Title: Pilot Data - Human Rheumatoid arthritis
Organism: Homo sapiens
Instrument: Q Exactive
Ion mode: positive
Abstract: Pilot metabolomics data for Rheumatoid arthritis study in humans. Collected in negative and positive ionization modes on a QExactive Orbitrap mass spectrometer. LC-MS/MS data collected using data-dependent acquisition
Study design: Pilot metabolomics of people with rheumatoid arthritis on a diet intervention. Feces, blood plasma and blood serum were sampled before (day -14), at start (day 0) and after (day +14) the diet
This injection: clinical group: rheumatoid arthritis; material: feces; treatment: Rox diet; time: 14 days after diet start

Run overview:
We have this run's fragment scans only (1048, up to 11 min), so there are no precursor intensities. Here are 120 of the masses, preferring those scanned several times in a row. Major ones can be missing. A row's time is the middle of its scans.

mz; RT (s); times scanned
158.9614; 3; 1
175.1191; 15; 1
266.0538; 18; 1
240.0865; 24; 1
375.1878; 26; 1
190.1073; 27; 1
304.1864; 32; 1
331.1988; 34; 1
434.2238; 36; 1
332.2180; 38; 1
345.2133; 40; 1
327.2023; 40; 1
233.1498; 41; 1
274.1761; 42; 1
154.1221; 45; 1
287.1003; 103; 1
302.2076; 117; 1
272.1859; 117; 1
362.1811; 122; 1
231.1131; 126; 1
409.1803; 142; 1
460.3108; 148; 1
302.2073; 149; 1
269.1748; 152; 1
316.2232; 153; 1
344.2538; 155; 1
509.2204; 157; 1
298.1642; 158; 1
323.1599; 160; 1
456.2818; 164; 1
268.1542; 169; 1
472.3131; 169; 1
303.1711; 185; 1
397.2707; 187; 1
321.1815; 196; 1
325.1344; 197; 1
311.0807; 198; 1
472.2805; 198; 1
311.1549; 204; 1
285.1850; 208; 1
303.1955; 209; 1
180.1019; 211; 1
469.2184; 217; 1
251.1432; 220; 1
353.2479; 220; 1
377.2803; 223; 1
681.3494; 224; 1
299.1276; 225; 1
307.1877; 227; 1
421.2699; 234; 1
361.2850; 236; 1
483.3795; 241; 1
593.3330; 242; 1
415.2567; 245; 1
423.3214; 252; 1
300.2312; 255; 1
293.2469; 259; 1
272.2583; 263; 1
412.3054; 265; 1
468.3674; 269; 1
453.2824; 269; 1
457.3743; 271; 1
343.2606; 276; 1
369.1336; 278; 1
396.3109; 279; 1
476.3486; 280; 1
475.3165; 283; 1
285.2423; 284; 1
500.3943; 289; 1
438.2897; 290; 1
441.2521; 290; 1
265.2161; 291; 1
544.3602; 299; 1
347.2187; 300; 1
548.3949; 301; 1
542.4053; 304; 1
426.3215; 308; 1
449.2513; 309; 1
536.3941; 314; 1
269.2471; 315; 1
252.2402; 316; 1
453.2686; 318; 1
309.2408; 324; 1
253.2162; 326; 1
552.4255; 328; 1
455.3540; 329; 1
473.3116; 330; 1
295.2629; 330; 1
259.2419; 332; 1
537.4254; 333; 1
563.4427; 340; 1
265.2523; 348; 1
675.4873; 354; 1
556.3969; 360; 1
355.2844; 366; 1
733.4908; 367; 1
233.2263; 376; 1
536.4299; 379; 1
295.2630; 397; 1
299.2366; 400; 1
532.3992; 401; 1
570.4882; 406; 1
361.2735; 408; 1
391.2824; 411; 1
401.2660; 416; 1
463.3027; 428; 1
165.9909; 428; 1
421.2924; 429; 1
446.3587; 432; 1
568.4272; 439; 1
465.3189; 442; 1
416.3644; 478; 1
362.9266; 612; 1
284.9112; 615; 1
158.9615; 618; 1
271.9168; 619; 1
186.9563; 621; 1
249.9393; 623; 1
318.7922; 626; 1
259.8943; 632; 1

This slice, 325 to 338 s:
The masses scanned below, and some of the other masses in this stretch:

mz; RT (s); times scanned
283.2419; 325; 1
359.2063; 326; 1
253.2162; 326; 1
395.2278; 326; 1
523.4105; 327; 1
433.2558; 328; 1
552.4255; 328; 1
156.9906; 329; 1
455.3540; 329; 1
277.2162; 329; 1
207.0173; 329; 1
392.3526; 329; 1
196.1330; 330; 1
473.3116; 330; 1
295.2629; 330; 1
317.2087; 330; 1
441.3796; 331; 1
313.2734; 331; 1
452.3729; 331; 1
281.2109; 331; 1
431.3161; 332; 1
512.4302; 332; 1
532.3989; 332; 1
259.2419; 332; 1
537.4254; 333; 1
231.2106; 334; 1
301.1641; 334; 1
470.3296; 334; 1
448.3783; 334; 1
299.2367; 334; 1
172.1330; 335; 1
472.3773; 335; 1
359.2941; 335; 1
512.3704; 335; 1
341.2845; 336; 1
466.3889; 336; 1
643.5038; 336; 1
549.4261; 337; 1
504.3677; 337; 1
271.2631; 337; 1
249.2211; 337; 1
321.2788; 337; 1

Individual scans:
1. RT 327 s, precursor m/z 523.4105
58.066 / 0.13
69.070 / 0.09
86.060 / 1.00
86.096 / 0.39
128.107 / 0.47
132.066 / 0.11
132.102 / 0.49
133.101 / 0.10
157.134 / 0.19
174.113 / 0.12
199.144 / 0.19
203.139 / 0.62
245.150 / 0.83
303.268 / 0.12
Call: Tentative formulas, best first: C30H55N2O5+ 0.82. Under C30H55N2O5+: assigned product ions: 303.268 C21H35O+, 245.150 C11H21N2O4+, 203.139 C9H19N2O3+, 199.144 C10H19N2O2+, 174.113 C8H16NO3+, 157.134 C8H17N2O+, 133.101 C10H13+, 132.102 C6H14NO2+, 132.066 C5H10NO3+, 128.107 C7H14NO+, 86.096 C5H12N+, 86.060 C4H8NO+, 69.070 C5H9+, 58.066 C3H8N+.

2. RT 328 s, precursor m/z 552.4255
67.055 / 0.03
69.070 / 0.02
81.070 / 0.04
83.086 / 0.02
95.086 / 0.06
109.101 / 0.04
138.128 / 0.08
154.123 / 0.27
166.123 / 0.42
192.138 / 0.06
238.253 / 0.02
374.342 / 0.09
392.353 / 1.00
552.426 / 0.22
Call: Best ion formula, uncertain: C32H58NO6+. Confidence 0.76.
Peak formulas, by exact mass:
- m/z 81.070 C6H9+
- m/z 95.086 C7H11+
- m/z 109.101 C8H13+
- m/z 138.128 C9H16N+
- m/z 154.123 C9H16NO+
- m/z 166.123 C10H16NO+
- m/z 192.138 C12H18NO+
- m/z 374.342 C25H44NO+ loss of C7H14O5
- m/z 392.353 C25H46NO2+ loss of C7H12O4
- m/z 552.426 C32H58NO6+ precursor

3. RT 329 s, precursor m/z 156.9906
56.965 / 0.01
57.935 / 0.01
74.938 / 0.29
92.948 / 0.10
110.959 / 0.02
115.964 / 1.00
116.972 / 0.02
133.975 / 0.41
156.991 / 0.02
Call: Reads as inorganic or metal-containing ion. Confidence 0.80.

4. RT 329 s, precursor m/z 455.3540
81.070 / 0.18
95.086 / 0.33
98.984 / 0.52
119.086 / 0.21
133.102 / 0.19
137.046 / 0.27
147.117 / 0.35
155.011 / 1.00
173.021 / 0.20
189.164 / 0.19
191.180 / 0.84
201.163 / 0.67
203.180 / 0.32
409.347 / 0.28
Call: Composition C30H47O3+; not identified further. Confidence 0.92. Class: Prenol lipids.
Peak formulas, by exact mass:
- m/z 81.070 C6H9+
- m/z 95.086 C7H11+
- m/z 119.086 C9H11+
- m/z 133.102 C10H13+
- m/z 147.117 C11H15+
- m/z 189.164 C14H21+
- m/z 191.180 C14H23+
- m/z 201.163 C15H21+
- m/z 203.180 C15H23+
- m/z 409.347 C29H45O+ loss of CH2O2

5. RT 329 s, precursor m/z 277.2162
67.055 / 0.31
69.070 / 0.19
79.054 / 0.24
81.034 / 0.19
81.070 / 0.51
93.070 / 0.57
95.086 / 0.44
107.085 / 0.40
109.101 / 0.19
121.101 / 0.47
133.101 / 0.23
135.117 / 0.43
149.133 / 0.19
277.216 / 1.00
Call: Composition C18H29O2+; not identified further. May be an in-source fragment. Confidence 1.00.
Peak formulas, by exact mass:
- m/z 67.055 C5H7+
- m/z 69.070 C5H9+
- m/z 79.054 C6H7+ loss of C12H22O2
- m/z 81.034 C5H5O+ loss of C13H24O
- m/z 81.070 C6H9+ loss of C12H20O2
- m/z 93.070 C7H9+ loss of C11H20O2
- m/z 95.086 C7H11+ loss of C11H18O2
- m/z 107.085 C8H11+ loss of C10H18O2
- m/z 109.101 C8H13+ loss of C10H16O2
- m/z 121.101 C9H13+ loss of C9H16O2
- m/z 133.101 C10H13+ loss of C8H16O2
- m/z 135.117 C10H15+ loss of C8H14O2
- m/z 149.133 C11H17+ loss of C7H12O2
- m/z 277.216 C18H29O2+ precursor

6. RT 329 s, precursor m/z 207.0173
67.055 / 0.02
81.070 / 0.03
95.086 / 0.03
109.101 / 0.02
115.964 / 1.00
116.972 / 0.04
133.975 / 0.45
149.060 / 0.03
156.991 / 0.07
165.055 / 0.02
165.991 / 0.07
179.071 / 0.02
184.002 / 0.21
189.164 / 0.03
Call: Reads as inorganic or metal-containing ion. A better scan would help confirm this. Confidence 0.78.

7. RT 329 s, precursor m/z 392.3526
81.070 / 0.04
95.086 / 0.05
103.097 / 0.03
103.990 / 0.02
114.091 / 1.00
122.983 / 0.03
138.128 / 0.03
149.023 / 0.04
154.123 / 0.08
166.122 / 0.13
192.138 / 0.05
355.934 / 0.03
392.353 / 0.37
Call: Best ion formula, uncertain: C25H46NO2+. Confidence 0.83.
Peak formulas, by exact mass:
- m/z 95.086 C7H11+
- m/z 114.091 C6H12NO+
- m/z 154.123 C9H16NO+
- m/z 166.122 C10H16NO+
- m/z 192.138 C12H18NO+
- m/z 392.353 C25H46NO2+ precursor

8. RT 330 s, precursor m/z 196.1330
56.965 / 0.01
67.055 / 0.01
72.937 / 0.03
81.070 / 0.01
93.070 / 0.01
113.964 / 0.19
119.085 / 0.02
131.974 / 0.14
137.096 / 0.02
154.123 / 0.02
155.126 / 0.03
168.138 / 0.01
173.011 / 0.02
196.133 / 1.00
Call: Best ion formula, uncertain: C11H18NO2+.

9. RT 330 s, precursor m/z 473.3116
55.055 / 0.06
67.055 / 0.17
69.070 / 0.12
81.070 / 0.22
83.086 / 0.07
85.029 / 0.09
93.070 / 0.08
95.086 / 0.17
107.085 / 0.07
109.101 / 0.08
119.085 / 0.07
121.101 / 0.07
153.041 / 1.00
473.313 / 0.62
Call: Best ion formula, uncertain: C26H41N4O4+. This spectrum alone may not be enough to confirm it. Confidence 0.51.
Peak formulas, by exact mass:
- m/z 55.055 C4H7+
- m/z 67.055 C5H7+
- m/z 69.070 C5H9+
- m/z 81.070 C6H9+
- m/z 83.086 C6H11+
- m/z 85.029 C4H5O2+
- m/z 93.070 C7H9+
- m/z 95.086 C7H11+
- m/z 107.085 C8H11+
- m/z 109.101 C8H13+
- m/z 119.085 C9H11+
- m/z 121.101 C9H13+
- m/z 153.041 C5H5N4O2+
- m/z 473.313 C26H41N4O4+ precursor
Possible structures for C13H20N2O2 [2M+H]+ (probability):
- N-(4-aminobutyl)-3-(4-hydroxyphenyl)propanimidic acid, NCCCCNC(=O)CCc1ccc(O)cc1 (0.14)
- N-(4-aminobutyl)-3-(2-hydroxyphenyl)propanamide, NCCCCNC(=O)CCc1ccccc1O (0.09)
- N-(4-aminobutyl)-3-phenoxypropanamide, NCCCCNC(=O)CCOc1ccccc1 (0.07)
- something else (0.70)

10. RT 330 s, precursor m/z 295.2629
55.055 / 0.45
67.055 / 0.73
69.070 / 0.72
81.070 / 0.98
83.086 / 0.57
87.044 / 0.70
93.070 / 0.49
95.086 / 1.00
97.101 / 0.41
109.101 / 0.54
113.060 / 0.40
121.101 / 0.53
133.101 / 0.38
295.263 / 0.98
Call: Composition C19H35O2+; not identified further. Confidence 1.00.
Peak formulas, by exact mass:
- m/z 55.055 C4H7+
- m/z 67.055 C5H7+
- m/z 69.070 C5H9+
- m/z 81.070 C6H9+
- m/z 83.086 C6H11+
- m/z 87.044 C4H7O2+
- m/z 93.070 C7H9+
- m/z 95.086 C7H11+
- m/z 97.101 C7H13+ loss of C12H22O2
- m/z 109.101 C8H13+ loss of C11H22O2
- m/z 113.060 C6H9O2+ loss of C13H26
- m/z 121.101 C9H13+ loss of C10H22O2
- m/z 133.101 C10H13+
- m/z 295.263 C19H35O2+ precursor

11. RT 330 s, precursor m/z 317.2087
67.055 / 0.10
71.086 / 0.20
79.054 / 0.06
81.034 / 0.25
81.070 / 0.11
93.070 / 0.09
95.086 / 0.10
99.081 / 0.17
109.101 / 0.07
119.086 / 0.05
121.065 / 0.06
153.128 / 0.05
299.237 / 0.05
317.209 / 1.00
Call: C18H30NaO3+; most likely C18H30O3 as [M+Na]+. No structure assigned. Confidence 0.87.
Peak formulas, by exact mass:
- m/z 67.055 C5H7+
- m/z 71.086 C5H11+
- m/z 79.054 C6H7+
- m/z 81.034 C5H5O+
- m/z 81.070 C6H9+
- m/z 93.070 C7H9+
- m/z 95.086 C7H11+
- m/z 99.081 C6H11O+
- m/z 109.101 C8H13+
- m/z 119.086 C9H11+ loss of C9H19NaO3
- m/z 121.065 C8H9O+ loss of C10H21NaO2
- m/z 153.128 C10H17O+ loss of C8H13NaO2
- m/z 317.209 C18H30NaO3+ precursor

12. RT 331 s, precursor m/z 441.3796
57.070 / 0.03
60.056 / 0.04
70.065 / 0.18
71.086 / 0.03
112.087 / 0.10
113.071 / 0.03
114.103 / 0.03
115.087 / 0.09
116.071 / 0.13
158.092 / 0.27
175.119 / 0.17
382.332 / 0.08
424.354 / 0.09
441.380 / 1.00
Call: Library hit: CCCCCCCCCCCCCCCCCC(=O)NC(CCCN=C(N)N)C(=O)O; C24H48N4O3; [M+H]+. Chain isomers are possible.
Peak formulas, by exact mass:
- m/z 57.070 C4H9+
- m/z 70.065 C4H8N+
- m/z 71.086 C5H11+
- m/z 112.087 C5H10N3+
- m/z 113.071 C5H9N2O+
- m/z 114.103 C5H12N3+
- m/z 115.087 C5H11N2O+
- m/z 116.071 C5H10NO2+
- m/z 158.092 C6H12N3O2+
- m/z 175.119 C6H15N4O2+
- m/z 382.332 C23H44NO3+ loss of CH5N3
- m/z 424.354 C24H46N3O3+ loss of NH3
- m/z 441.380 C24H49N4O3+ precursor

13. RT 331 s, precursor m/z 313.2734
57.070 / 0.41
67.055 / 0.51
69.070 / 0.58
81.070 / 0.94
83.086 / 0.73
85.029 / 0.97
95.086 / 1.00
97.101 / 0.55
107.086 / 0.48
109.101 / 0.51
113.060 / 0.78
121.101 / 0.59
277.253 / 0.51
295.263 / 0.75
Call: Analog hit: FA 18:1 | [M+H]+ | delta +30.0106 | +CH2O. Likely C19H36O3, observed as [M+H]+. The link is tentative.
Peak formulas, by exact mass:
- m/z 57.070 C4H9+
- m/z 67.055 C5H7+
- m/z 69.070 C5H9+
- m/z 81.070 C6H9+
- m/z 83.086 C6H11+
- m/z 95.086 C7H11+
- m/z 97.101 C7H13+
- m/z 107.086 C8H11+
- m/z 109.101 C8H13+
- m/z 121.101 C9H13+
- m/z 277.253 C19H33O+ loss of 2 H2O
- m/z 295.263 C19H35O2+ loss of H2O

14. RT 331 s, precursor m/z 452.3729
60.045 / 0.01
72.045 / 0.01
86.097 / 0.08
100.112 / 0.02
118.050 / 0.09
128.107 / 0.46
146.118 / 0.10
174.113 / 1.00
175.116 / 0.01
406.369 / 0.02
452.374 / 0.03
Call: Best ion formula, uncertain: C27H50NO4+. A better scan would help confirm this. Confidence 0.61.
Peak formulas, by exact mass:
- m/z 174.113 C8H16NO3+
- m/z 452.374 C27H50NO4+ precursor

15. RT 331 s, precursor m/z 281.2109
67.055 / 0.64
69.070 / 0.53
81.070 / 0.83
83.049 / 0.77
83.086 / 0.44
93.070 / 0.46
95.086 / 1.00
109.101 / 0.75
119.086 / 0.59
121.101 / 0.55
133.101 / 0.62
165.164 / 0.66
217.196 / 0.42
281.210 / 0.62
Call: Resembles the [M+H-H2O]+ spectrum of FA 18:1;O2 (m/z 297.2424); the precursor differs by -CH4. Ion formula C17H29O3+. The link is tentative.
Peak formulas, by exact mass:
- m/z 67.055 C5H7+
- m/z 69.070 C5H9+
- m/z 81.070 C6H9+
- m/z 83.049 C5H7O+ loss of C12H22O2
- m/z 83.086 C6H11+ loss of C11H18O3
- m/z 93.070 C7H9+ loss of C10H20O3
- m/z 95.086 C7H11+ loss of C10H18O3
- m/z 109.101 C8H13+ loss of C9H16O3
- m/z 119.086 C9H11+ loss of C8H18O3
- m/z 121.101 C9H13+ loss of C8H16O3
- m/z 133.101 C10H13+ loss of C7H16O3
- m/z 281.210 C17H29O3+ precursor

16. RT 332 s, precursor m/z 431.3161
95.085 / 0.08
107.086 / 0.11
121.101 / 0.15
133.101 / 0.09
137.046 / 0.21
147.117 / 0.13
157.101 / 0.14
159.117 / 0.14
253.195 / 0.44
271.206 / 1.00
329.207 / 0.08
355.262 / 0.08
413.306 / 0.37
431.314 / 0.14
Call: Composition C27H43O4+; not identified further. Confidence 1.00.
Peak formulas, by exact mass:
- m/z 95.085 C7H11+
- m/z 107.086 C8H11+
- m/z 121.101 C9H13+
- m/z 133.101 C10H13+
- m/z 147.117 C11H15+
- m/z 157.101 C12H13+
- m/z 159.117 C12H15+
- m/z 253.195 C19H25+ loss of C8H18O4
- m/z 271.206 C19H27O+ loss of C8H16O3
- m/z 355.262 C24H35O2+ loss of C3H8O2
- m/z 413.306 C27H41O3+ loss of H2O
- m/z 431.314 C27H43O4+ precursor

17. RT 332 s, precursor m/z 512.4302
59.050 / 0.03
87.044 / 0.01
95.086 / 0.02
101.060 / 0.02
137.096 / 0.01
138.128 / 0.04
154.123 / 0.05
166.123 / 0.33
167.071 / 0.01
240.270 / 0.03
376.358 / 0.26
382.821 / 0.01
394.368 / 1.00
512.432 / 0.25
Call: Best ion formula, uncertain: C30H58NO5+. Confidence 0.75.
Peak formulas, by exact mass:
- m/z 138.128 C9H16N+
- m/z 154.123 C9H16NO+
- m/z 166.123 C10H16NO+
- m/z 376.358 C25H46NO+ loss of C5H12O4
- m/z 394.368 C25H48NO2+ loss of C5H10O3
- m/z 512.432 C30H58NO5+ precursor

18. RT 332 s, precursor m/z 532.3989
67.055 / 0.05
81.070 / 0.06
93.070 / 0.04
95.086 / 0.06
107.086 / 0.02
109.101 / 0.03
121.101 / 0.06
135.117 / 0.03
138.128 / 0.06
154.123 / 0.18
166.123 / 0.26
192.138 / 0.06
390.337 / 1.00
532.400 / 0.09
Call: Composition C32H54NO5+; not identified further. Confidence 0.95.
Peak formulas, by exact mass:
- m/z 67.055 C5H7+
- m/z 81.070 C6H9+
- m/z 95.086 C7H11+
- m/z 121.101 C9H13+
- m/z 138.128 C9H16N+
- m/z 154.123 C9H16NO+
- m/z 166.123 C10H16NO+
- m/z 192.138 C12H18NO+
- m/z 390.337 C25H44NO2+ loss of C7H10O3
- m/z 532.400 C32H54NO5+ precursor

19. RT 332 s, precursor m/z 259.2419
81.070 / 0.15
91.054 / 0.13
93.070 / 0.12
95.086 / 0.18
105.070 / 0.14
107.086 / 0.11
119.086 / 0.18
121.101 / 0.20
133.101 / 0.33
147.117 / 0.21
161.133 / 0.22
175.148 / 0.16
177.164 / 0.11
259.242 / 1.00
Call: Composition C19H31+; not identified further. Confidence 0.95.
Peak formulas, by exact mass:
- m/z 81.070 C6H9+ loss of C13H22
- m/z 91.054 C7H7+ loss of C12H24
- m/z 93.070 C7H9+ loss of C12H22
- m/z 95.086 C7H11+ loss of C12H20
- m/z 105.070 C8H9+ loss of C11H22
- m/z 107.086 C8H11+ loss of C11H20
- m/z 119.086 C9H11+ loss of C10H20
- m/z 121.101 C9H13+ loss of C10H18
- m/z 133.101 C10H13+ loss of C9H18
- m/z 147.117 C11H15+ loss of C8H16
- m/z 161.133 C12H17+ loss of C7H14
- m/z 175.148 C13H19+ loss of C6H12
- m/z 177.164 C13H21+ loss of C6H10
- m/z 259.242 C19H31+ precursor

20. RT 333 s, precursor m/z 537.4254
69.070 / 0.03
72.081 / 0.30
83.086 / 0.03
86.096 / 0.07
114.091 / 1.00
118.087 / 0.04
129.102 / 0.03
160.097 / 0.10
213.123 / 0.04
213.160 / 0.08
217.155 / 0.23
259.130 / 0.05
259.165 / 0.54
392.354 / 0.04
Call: Tentative formulas, best first: C31H57N2O5+ 0.79. Under C31H57N2O5+: fragments: 392.354 C25H46NO2+, 259.165 C12H23N2O4+, 217.155 C10H21N2O3+, 213.160 C11H21N2O2+, 160.097 C7H14NO3+, 118.087 C5H12NO2+, 114.091 C6H12NO+, 86.096 C5H12N+, 72.081 C4H10N+.

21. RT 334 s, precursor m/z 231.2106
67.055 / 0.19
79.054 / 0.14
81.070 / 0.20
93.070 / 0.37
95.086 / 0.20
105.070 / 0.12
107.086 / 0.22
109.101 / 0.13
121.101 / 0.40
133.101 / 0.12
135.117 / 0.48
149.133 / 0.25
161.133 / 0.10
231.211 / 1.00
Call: Composition C17H27+; not identified further. Confidence 1.00.
Peak formulas, by exact mass:
- m/z 67.055 C5H7+ loss of C12H20
- m/z 79.054 C6H7+ loss of C11H20
- m/z 81.070 C6H9+ loss of C11H18
- m/z 93.070 C7H9+ loss of C10H18
- m/z 95.086 C7H11+ loss of C10H16
- m/z 105.070 C8H9+ loss of C9H18
- m/z 107.086 C8H11+ loss of C9H16
- m/z 109.101 C8H13+ loss of C9H14
- m/z 121.101 C9H13+ loss of C8H14
- m/z 133.101 C10H13+ loss of C7H14
- m/z 135.117 C10H15+ loss of C7H12
- m/z 149.133 C11H17+ loss of C6H10
- m/z 161.133 C12H17+ loss of C5H10
- m/z 231.211 C17H27+ precursor

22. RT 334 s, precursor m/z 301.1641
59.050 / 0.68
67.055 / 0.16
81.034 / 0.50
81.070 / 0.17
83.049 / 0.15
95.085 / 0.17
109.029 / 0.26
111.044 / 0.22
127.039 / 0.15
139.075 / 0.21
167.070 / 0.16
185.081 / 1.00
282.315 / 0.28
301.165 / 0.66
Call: C15H25O6+; most likely C15H24O6 as [M+H]+. No structure assigned. Confidence 0.77.
Peak formulas, by exact mass:
- m/z 59.050 C3H7O+
- m/z 67.055 C5H7+
- m/z 81.034 C5H5O+
- m/z 81.070 C6H9+
- m/z 83.049 C5H7O+
- m/z 95.085 C7H11+
- m/z 109.029 C6H5O2+ loss of C9H20O4
- m/z 111.044 C6H7O2+ loss of C9H18O4
- m/z 127.039 C6H7O3+ loss of C9H18O3
- m/z 139.075 C8H11O2+ loss of C7H14O4
- m/z 167.070 C9H11O3+ loss of C6H14O3
- m/z 185.081 C9H13O4+ loss of C6H12O2
- m/z 301.165 C15H25O6+ precursor
Possible structures for C15H24O6 [M+H]+ (probability):
- CC1(C)OC2C3OC(C)(C)OC3C3OC(C)(C)OC3C2O1 (0.14)
- C=CCOCC1OC2OC(C)(C)OC2C2OC(C)(C)OC12 (0.04)
- something else (0.82)

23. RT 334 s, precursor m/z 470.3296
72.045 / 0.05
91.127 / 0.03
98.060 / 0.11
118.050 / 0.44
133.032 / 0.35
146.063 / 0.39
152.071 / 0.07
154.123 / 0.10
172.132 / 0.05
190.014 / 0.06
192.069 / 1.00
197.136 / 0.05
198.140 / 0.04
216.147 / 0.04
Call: Best ion formula, uncertain: C26H48NO4S+. Confidence 0.51.
Peak formulas, by exact mass:
- m/z 72.045 C3H6NO+
- m/z 98.060 C5H8NO+
- m/z 118.050 C4H8NO3+
- m/z 133.032 C5H9O2S+
- m/z 146.063 C6H12NOS+
- m/z 152.071 C8H10NO2+
- m/z 154.123 C9H16NO+
- m/z 192.069 C7H14NO3S+
- m/z 197.136 C12H21S+

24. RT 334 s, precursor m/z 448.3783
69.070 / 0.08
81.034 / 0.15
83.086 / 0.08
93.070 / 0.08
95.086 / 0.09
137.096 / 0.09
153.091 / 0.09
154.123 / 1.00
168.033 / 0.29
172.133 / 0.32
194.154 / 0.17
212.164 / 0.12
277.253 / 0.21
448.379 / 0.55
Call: Composition C28H50NO3+; not identified further. Confidence 0.99.
Peak formulas, by exact mass:
- m/z 69.070 C5H9+
- m/z 81.034 C5H5O+
- m/z 83.086 C6H11+
- m/z 93.070 C7H9+
- m/z 95.086 C7H11+
- m/z 137.096 C9H13O+
- m/z 153.091 C9H13O2+
- m/z 154.123 C9H16NO+
- m/z 172.133 C9H18NO2+
- m/z 194.154 C12H20NO+
- m/z 212.164 C12H22NO2+
- m/z 277.253 C19H33O+ loss of C9H17NO2
- m/z 448.379 C28H50NO3+ precursor

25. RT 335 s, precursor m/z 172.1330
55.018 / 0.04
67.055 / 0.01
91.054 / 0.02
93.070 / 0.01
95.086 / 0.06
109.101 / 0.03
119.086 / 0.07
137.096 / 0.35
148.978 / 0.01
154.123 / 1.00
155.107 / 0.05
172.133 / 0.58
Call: Neutral formula C9H17NO2 ([M+H]+); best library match gabapentin, SMILES NCC1(CC(=O)O)CCCCC1.
Peak formulas, by exact mass:
- m/z 55.018 C3H3O+ loss of C6H15NO
- m/z 67.055 C5H7+ loss of C4H11NO2
- m/z 91.054 C7H7+
- m/z 93.070 C7H9+
- m/z 95.086 C7H11+ loss of C2H7NO2
- m/z 109.101 C8H13+ loss of CH5NO2
- m/z 119.086 C9H11+ loss of 2 H2O + NH3
- m/z 137.096 C9H13O+ loss of H2O + NH3
- m/z 154.123 C9H16NO+ loss of H2O
- m/z 155.107 C9H15O2+ loss of NH3
- m/z 172.133 C9H18NO2+ precursor

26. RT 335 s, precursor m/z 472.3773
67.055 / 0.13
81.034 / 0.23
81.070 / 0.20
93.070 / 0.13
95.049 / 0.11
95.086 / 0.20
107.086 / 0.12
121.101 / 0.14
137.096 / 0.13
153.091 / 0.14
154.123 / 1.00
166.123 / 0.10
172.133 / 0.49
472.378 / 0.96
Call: Best ion formula, uncertain: C30H50NO3+. Confidence 0.80.
Peak formulas, by exact mass:
- m/z 67.055 C5H7+
- m/z 81.034 C5H5O+
- m/z 81.070 C6H9+
- m/z 93.070 C7H9+
- m/z 95.049 C6H7O+
- m/z 95.086 C7H11+
- m/z 107.086 C8H11+
- m/z 121.101 C9H13+
- m/z 137.096 C9H13O+
- m/z 153.091 C9H13O2+
- m/z 154.123 C9H16NO+
- m/z 166.123 C10H16NO+
- m/z 172.133 C9H18NO2+
- m/z 472.378 C30H50NO3+ precursor

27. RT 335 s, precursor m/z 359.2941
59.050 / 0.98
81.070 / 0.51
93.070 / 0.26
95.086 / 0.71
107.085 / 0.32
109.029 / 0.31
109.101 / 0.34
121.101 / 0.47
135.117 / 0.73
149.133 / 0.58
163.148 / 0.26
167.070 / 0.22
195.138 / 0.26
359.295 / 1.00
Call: Composition C24H39O2+; not identified further. Confidence 1.00. Class: Steroids and steroid derivatives.
Peak formulas, by exact mass:
- m/z 59.050 C3H7O+
- m/z 81.070 C6H9+
- m/z 93.070 C7H9+
- m/z 95.086 C7H11+
- m/z 107.085 C8H11+
- m/z 109.029 C6H5O2+
- m/z 109.101 C8H13+
- m/z 121.101 C9H13+
- m/z 135.117 C10H15+
- m/z 149.133 C11H17+
- m/z 163.148 C12H19+ loss of C12H20O2
- m/z 195.138 C12H19O2+ loss of C12H20
- m/z 359.295 C24H39O2+ precursor

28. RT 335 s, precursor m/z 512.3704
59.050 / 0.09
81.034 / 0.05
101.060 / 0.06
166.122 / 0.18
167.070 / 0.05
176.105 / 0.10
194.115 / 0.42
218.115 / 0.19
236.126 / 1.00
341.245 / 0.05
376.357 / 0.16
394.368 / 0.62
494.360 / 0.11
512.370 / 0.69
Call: Best ion formula, uncertain: C30H51NNaO4+. Another ion of the same compound would help confirm this. Confidence 0.87.
Peak formulas, by exact mass:
- m/z 59.050 C3H7O+
- m/z 81.034 C5H5O+
- m/z 101.060 C5H9O2+
- m/z 166.122 C10H16NO+
- m/z 167.070 C9H11O3+
- m/z 176.105 C9H15NNaO+
- m/z 194.115 C9H17NNaO2+
- m/z 218.115 C11H17NNaO2+
- m/z 236.126 C11H19NNaO3+
- m/z 341.245 C21H34NaO2+ loss of C9H17NO2
- m/z 376.357 C25H46NO+ loss of C5H5NaO3
- m/z 394.368 C25H48NO2+ loss of C5H3NaO2
- m/z 494.360 C30H49NNaO3+ loss of H2O
- m/z 512.370 C30H51NNaO4+ precursor

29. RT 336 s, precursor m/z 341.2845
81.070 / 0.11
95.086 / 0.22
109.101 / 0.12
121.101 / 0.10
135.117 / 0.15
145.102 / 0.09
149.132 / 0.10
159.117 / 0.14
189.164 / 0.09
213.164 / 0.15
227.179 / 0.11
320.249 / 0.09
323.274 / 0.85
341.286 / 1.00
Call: Composition C24H37O+; not identified further. Confidence 1.00.
Peak formulas, by exact mass:
- m/z 81.070 C6H9+
- m/z 95.086 C7H11+
- m/z 109.101 C8H13+
- m/z 121.101 C9H13+
- m/z 135.117 C10H15+
- m/z 145.102 C11H13+ loss of C13H24O
- m/z 149.132 C11H17+ loss of C13H20O
- m/z 159.117 C12H15+ loss of C12H22O
- m/z 189.164 C14H21+ loss of C10H16O
- m/z 213.164 C16H21+ loss of C8H16O
- m/z 227.179 C17H23+ loss of C7H14O
- m/z 323.274 C24H35+ loss of H2O
- m/z 341.286 C24H37O+ precursor

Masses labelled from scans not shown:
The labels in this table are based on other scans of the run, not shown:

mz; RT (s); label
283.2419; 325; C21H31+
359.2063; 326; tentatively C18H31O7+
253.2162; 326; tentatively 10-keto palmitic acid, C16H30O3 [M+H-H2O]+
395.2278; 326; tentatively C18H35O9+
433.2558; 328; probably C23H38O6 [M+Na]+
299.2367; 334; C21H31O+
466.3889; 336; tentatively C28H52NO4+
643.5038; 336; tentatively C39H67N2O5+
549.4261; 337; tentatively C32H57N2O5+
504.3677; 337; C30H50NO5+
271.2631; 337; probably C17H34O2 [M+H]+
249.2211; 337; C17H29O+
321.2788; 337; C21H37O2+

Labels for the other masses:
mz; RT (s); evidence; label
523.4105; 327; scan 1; no label
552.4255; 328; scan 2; tentatively C32H58NO6+
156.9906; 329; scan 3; probably an inorganic or metal-containing ion
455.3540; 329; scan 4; C30H47O3+
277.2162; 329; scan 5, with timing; probably [M+H-H2O]+ of the molecule that gives 317.2087 (C18H30O3)
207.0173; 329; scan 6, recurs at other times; probably an inorganic or metal-containing ion (perhaps background, or a peak's tail)
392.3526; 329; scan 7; tentatively C25H46NO2+
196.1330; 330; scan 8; tentatively C11H18NO2+
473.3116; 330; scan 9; tentatively C26H41N4O4+
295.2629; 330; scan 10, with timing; probably [M+H-H2O]+ of the molecule that gives 313.2734 (C19H36O3)
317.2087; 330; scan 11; probably C18H30O3 [M+Na]+
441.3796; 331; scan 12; putatively CCCCCCCCCCCCCCCCCC(=O)NC(CCCN=C(N)N)C(=O)O or an isomer, C24H48N4O3 [M+H]+
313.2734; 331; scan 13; probably C19H36O3 [M+H]+
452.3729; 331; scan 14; tentatively C27H50NO4+
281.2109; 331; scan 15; C17H29O3+
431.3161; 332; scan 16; C27H43O4+
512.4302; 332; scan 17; tentatively C30H58NO5+
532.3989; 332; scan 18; C32H54NO5+
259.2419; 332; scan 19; C19H31+
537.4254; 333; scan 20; no label
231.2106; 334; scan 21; C17H27+
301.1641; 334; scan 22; probably C15H24O6 [M+H]+
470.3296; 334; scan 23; tentatively C26H48NO4S+
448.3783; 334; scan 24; C28H50NO3+
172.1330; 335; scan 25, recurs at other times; putatively gabapentin, C9H17NO2 [M+H]+ (perhaps background, or a peak's tail)
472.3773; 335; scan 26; tentatively C30H50NO3+
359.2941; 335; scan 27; C24H39O2+
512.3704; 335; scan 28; tentatively C30H51NNaO4+
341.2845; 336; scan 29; C24H37O+

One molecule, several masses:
- At 330 s, 2 masses probably come from one molecule, C18H30O3: 317.2087 [M+Na]+ and 277.2162 [M+H-H2O]+.
- At 331 s, 2 masses probably come from one molecule, C19H36O3: 313.2734 [M+H]+ and 295.2629 [M+H-H2O]+.